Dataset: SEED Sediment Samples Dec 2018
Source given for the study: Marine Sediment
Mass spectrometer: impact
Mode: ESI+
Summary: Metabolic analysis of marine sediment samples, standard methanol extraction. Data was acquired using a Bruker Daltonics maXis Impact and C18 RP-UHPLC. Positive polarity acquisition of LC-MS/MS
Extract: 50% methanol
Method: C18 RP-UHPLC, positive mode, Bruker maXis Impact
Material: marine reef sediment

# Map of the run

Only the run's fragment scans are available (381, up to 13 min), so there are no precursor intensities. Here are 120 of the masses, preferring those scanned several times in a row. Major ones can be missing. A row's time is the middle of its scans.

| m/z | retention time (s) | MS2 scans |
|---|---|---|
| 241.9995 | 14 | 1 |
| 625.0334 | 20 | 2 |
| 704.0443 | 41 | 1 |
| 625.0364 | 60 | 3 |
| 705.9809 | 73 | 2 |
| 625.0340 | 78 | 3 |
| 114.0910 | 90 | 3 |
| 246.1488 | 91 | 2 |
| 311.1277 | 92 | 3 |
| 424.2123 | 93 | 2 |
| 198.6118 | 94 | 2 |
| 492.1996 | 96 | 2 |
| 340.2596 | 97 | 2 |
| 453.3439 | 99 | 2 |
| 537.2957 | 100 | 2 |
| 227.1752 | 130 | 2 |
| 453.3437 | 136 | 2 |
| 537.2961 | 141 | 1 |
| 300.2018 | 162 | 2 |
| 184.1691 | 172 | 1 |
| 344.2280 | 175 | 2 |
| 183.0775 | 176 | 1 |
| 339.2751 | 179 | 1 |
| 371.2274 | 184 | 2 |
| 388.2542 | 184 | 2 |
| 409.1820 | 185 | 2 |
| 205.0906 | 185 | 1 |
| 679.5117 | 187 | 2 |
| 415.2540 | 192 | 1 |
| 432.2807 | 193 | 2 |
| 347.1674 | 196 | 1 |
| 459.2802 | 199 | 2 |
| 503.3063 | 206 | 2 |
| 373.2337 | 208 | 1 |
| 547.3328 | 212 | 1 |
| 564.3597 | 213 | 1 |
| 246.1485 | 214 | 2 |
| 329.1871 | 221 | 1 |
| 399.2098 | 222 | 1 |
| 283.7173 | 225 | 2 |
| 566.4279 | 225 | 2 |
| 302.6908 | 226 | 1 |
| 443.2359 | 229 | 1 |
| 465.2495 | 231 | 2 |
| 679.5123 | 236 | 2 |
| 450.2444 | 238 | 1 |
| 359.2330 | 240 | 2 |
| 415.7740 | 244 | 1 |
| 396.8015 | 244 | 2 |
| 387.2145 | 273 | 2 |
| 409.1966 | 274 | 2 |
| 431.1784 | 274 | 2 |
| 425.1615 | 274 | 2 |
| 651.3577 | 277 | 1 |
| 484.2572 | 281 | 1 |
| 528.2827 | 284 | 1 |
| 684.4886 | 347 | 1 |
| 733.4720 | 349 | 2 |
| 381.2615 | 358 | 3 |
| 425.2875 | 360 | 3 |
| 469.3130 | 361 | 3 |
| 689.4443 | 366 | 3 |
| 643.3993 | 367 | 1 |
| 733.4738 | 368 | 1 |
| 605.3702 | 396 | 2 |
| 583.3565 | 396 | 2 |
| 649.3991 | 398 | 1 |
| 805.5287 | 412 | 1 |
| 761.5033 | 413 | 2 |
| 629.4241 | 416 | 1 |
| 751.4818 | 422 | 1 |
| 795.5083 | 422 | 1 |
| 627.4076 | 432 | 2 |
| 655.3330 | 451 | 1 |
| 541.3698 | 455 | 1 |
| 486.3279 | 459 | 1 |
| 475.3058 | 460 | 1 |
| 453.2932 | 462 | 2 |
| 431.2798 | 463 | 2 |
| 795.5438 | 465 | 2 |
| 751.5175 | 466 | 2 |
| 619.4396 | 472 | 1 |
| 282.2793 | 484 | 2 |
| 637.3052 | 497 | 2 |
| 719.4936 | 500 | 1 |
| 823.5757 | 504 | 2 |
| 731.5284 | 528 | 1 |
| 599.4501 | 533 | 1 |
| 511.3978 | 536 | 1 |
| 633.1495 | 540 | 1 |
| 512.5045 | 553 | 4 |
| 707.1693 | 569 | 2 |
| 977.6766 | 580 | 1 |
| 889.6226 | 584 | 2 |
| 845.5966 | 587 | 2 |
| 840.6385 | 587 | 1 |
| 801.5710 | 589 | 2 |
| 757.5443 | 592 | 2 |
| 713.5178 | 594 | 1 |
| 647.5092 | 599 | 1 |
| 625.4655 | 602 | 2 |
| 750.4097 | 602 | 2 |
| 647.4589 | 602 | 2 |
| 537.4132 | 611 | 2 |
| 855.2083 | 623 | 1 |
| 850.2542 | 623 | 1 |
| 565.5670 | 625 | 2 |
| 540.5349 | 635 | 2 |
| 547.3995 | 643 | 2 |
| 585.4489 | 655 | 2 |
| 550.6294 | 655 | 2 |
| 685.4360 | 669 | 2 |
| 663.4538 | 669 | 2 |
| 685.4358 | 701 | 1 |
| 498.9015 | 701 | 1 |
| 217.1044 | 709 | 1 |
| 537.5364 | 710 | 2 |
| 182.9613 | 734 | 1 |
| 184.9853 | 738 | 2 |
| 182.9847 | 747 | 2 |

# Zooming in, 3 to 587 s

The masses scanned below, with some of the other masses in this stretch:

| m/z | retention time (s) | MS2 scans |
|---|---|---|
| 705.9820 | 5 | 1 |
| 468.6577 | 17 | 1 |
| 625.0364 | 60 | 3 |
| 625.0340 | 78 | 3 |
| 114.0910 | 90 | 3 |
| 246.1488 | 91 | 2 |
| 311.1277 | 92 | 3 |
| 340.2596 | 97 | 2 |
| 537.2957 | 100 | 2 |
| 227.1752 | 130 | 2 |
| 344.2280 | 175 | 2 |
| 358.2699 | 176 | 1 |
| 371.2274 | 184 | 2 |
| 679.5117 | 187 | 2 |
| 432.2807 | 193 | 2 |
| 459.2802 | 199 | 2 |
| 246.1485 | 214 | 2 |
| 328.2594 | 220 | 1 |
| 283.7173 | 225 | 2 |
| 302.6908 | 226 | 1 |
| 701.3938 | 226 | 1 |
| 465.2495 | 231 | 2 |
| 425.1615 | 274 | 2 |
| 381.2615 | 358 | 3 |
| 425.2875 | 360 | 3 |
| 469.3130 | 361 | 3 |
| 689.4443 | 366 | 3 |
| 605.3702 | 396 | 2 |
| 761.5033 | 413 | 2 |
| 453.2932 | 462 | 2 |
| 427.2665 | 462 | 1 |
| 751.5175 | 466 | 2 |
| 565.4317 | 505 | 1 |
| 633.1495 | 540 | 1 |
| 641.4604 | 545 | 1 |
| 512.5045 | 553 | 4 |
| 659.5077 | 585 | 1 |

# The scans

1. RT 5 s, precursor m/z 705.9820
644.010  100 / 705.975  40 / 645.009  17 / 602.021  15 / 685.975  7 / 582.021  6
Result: Unassigned.

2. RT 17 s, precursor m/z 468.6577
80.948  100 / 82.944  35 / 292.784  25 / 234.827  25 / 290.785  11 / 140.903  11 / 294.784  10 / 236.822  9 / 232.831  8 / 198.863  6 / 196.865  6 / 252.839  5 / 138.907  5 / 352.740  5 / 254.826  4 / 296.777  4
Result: Reads as inorganic or metal-containing ion.

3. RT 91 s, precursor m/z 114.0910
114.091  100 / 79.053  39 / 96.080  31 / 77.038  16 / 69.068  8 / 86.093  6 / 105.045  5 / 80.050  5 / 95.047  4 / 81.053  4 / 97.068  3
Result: Tentatively Caprolactam, OC1=NCCCCC1 (C6H11NO, [M+H]+).
Assigned peaks:
79.053: C6H7+ (H2O + NH3 lost)
80.050: C5H6N+
96.080: C6H10N+ (H2O lost)
114.091: precursor
Structure candidates for C6H11NO [M+H]+, most likely first:
Caprolactam, OC1=NCCCCC1, p=0.53
2-iminocyclohexan-1-ol, N=C1CCCCC1O, p=0.06
4-aminocyclohex-3-en-1-ol, NC1=CCC(O)CC1, p=0.05
Cyclohexanone oxime, ON=C1CCCCC1, p=0.05
something else, p=0.31

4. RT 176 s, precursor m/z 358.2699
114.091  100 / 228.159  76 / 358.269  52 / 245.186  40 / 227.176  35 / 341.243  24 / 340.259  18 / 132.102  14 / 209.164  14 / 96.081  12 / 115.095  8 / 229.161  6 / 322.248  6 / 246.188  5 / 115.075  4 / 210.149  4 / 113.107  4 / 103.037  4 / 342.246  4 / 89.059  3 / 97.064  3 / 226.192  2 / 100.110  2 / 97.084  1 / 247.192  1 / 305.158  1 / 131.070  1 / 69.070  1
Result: Likely 6-[6-(6-aminohexanoylamino)hexanoylamino]hexanoic acid, NCCCCCC(=O)NCCCCCC(=O)NCCCCCC(=O)O (C18H35N3O4, [M+H]+).
Assigned peaks:
96.081: C6H10N+
114.091: C6H12NO+ (*C(=O)CCCCCN)
115.075: C6H11O2+ (*CCCCCC(=O)O)
132.102: C6H14NO2+ (*NCCCCCC(=O)O)
209.164: C12H21N2O+ (C6H15NO3 lost)
228.159: C12H22NO3+ (*CCCCCC(=O)NCCCCCC(=O)O)
245.186: C12H25N2O3+ (*NCCCCCC(=O)NCCCCCC(=O)O)
322.248: C18H32N3O2+ (2 H2O lost)
340.259: C18H34N3O3+ (H2O lost)
341.243: C18H33N2O4+ (NH3 lost)
358.269: precursor
Structure candidates for C18H35N3O4 [M+H]+, most likely first:
6-[6-(6-aminohexanoylamino)hexanoylamino]hexanoic acid, NCCCCCC(=O)NCCCCCC(=O)NCCCCCC(=O)O, p=0.71
something else, p=0.29

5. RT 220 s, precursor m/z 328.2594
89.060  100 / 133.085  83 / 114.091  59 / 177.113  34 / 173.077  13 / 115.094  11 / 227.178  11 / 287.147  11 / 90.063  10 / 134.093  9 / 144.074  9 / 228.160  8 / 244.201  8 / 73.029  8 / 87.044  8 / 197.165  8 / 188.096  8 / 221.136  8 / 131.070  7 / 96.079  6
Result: Small ions: 133.085 C6H13O3+, 131.070 C6H11O3+, 114.091 C6H12NO+, 89.060 C4H9O2+, 87.044 C4H7O2+, 73.029 C3H5O2+.

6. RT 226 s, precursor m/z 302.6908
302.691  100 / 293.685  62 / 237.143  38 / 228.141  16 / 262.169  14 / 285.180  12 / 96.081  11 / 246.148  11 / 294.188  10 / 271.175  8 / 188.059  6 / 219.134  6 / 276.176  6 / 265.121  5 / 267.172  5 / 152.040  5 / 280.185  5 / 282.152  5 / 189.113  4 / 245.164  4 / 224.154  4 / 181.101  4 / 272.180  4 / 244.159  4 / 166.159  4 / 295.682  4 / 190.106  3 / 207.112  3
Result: Small ions: 96.081 C6H10N+.

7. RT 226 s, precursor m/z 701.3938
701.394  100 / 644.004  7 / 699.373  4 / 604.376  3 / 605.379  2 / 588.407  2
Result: Ion formula C30H62NaO16+; adduct and structure open. Another ion of the same compound would help confirm this.

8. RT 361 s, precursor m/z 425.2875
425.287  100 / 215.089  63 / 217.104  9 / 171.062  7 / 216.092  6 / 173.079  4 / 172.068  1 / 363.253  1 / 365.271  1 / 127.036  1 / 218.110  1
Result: C22H42NaO6+; most likely C22H42O6 as [M+Na]+. No structure assigned.
Assigned peaks:
171.062: C6H12NaO4+
173.079: C6H14NaO4+
215.089: C8H16NaO5+
217.104: C8H18NaO5+
425.287: precursor

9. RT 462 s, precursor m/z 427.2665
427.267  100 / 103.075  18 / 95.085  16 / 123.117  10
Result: C27H39O2S+; most likely C27H38O2S as [M+H]+. No structure assigned.
Assigned peaks:
95.085: C7H11+
103.075: C5H11O2+
123.117: C9H15+
427.267: precursor
Structure candidates for C27H38O2S [M+H]+, most likely first:
CC(C)=CCCC(C)=CCCC(C)=CCCC(C)=CCSc1ccccc1C(=O)O, p=0.48
CC(C)=CCCC(C)=CCCC(C)=CCCC(C)=CCOC(=O)c1ccccc1S, p=0.11
CC(C)=CCCC(C)=CCC(C=C(C)CCC=C(C)C)SC(=O)c1ccccc1O, p=0.07
something else, p=0.34

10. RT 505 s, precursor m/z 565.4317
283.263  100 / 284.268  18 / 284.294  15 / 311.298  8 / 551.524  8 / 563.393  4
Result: Tentatively CCCCCCCCCCCCCCCC(=O)OCCOCCOCCOCCOCCOCCOCCO or a related isomer (C30H60O9, [M+H]+).
Assigned peaks:
283.263: C18H35O2+

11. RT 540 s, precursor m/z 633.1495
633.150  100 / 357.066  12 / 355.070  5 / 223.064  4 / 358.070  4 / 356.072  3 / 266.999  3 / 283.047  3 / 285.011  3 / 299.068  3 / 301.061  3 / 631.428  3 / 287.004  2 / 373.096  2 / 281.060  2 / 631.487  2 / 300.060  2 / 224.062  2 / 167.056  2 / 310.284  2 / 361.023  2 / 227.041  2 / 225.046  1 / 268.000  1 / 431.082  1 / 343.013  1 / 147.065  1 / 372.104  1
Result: Tentative composition C33H31Cl2N4O3S+. A better scan would help confirm this.
Assigned peaks:
167.056: C6H7N4O2+
224.062: C7H15ClN3OS+
227.041: C9H17Cl2S+
287.004: C14H8ClN2OS+
299.068: C9H17Cl2N4O3+
300.060: C17H15ClNS+
343.013: C16H9Cl2N4O+
355.070: C18H14ClN3O3+•
373.096: C25H13N2O2+
633.150: precursor
Structure candidates for C33H30Cl2N4O3S [M+H]+, most likely first:
Cc1cc(C)c(C2C(C#N)=C(N)N(c3ccc(Cl)c([N+](=O)[O-])c3)C3=C2C(=O)CC(C)(C)C3)cc1CSc1ccc(Cl)cc1, p=0.08
Cc1cc(CSc2ccc(Cl)cc2)c(C)c(C2C(C#N)=C(N)N(c3cc([N+](=O)[O-])ccc3Cl)C3=C2C(=O)CC(C)(C)C3)c1, p=0.04
Cc1cc(C)c(C2C(C#N)=C(N)N(c3cc([N+](=O)[O-])ccc3Cl)C3=C2C(=O)CC(C)(C)C3)cc1CSc1ccc(Cl)cc1, p=0.04
Cc1cc(C)c(C2C(C#N)=C(N)N(c3ccc(Cl)cc3[N+](=O)[O-])C3=C2C(=O)CC(C)(C)C3)cc1CSc1ccc(Cl)cc1, p=0.03
Cc1cc(CSc2ccc(Cl)cc2)c(C)c(C2C(C#N)=C(N)N(c3ccc(Cl)c([N+](=O)[O-])c3)C3=C2C(=O)CC(C)(C)C3)c1, p=0.03
something else, p=0.78

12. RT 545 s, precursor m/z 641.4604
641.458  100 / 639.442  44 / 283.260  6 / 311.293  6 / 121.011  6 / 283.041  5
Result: No confident match or formula.

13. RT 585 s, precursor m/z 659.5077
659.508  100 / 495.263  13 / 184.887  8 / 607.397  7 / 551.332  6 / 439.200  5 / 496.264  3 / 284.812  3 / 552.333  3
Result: Reads as inorganic or metal-containing ion. A better scan would help confirm this.

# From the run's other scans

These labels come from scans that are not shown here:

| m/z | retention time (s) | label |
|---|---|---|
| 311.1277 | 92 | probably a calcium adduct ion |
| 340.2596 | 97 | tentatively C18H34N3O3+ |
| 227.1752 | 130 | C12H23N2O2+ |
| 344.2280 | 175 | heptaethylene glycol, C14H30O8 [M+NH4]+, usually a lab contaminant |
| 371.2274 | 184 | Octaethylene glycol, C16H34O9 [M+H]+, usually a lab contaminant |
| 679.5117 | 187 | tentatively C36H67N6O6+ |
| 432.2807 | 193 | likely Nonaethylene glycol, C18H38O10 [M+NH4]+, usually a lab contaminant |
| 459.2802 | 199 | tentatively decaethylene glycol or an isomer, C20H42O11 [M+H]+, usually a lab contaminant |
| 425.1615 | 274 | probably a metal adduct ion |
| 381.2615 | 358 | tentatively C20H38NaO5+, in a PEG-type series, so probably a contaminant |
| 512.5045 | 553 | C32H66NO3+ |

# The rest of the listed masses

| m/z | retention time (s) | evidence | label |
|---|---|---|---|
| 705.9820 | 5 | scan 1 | no label |
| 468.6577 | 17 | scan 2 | probably an inorganic or metal-containing ion |
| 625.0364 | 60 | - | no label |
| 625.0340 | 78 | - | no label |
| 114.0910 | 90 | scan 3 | tentatively Caprolactam, C6H11NO [M+H]+, usually a lab contaminant |
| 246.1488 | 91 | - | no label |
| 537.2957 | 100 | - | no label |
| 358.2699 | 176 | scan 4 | likely 6-[6-(6-aminohexanoylamino)hexanoylamino]hexanoic acid, C18H35N3O4 [M+H]+, usually a lab contaminant |
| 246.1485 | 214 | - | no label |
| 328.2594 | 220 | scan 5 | no label |
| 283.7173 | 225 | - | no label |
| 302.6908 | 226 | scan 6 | no label |
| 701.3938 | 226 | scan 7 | probably C30H62NaO16+ |
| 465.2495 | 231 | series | likely an ethoxylated polymer, one of a series with steps of C2H4O |
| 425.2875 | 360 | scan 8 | probably C22H42O6 [M+Na]+, in a PEG-type series, so probably a contaminant |
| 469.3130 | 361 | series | likely an ethoxylated polymer, one of a series with steps of C2H4O |
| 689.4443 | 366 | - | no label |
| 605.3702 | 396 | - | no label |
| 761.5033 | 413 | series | likely an ethoxylated polymer, one of a series with steps of C2H4O |
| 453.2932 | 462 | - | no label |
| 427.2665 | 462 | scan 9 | probably C27H38O2S [M+H]+ |
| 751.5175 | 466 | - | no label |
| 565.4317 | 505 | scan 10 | tentatively CCCCCCCCCCCCCCCC(=O)OCCOCCOCCOCCOCCOCCOCCO or an isomer, C30H60O9 [M+H]+, usually a lab contaminant |
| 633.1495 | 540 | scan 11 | tentatively C33H31Cl2N4O3S+ |
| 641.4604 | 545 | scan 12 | no label |
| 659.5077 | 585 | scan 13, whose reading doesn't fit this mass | no label |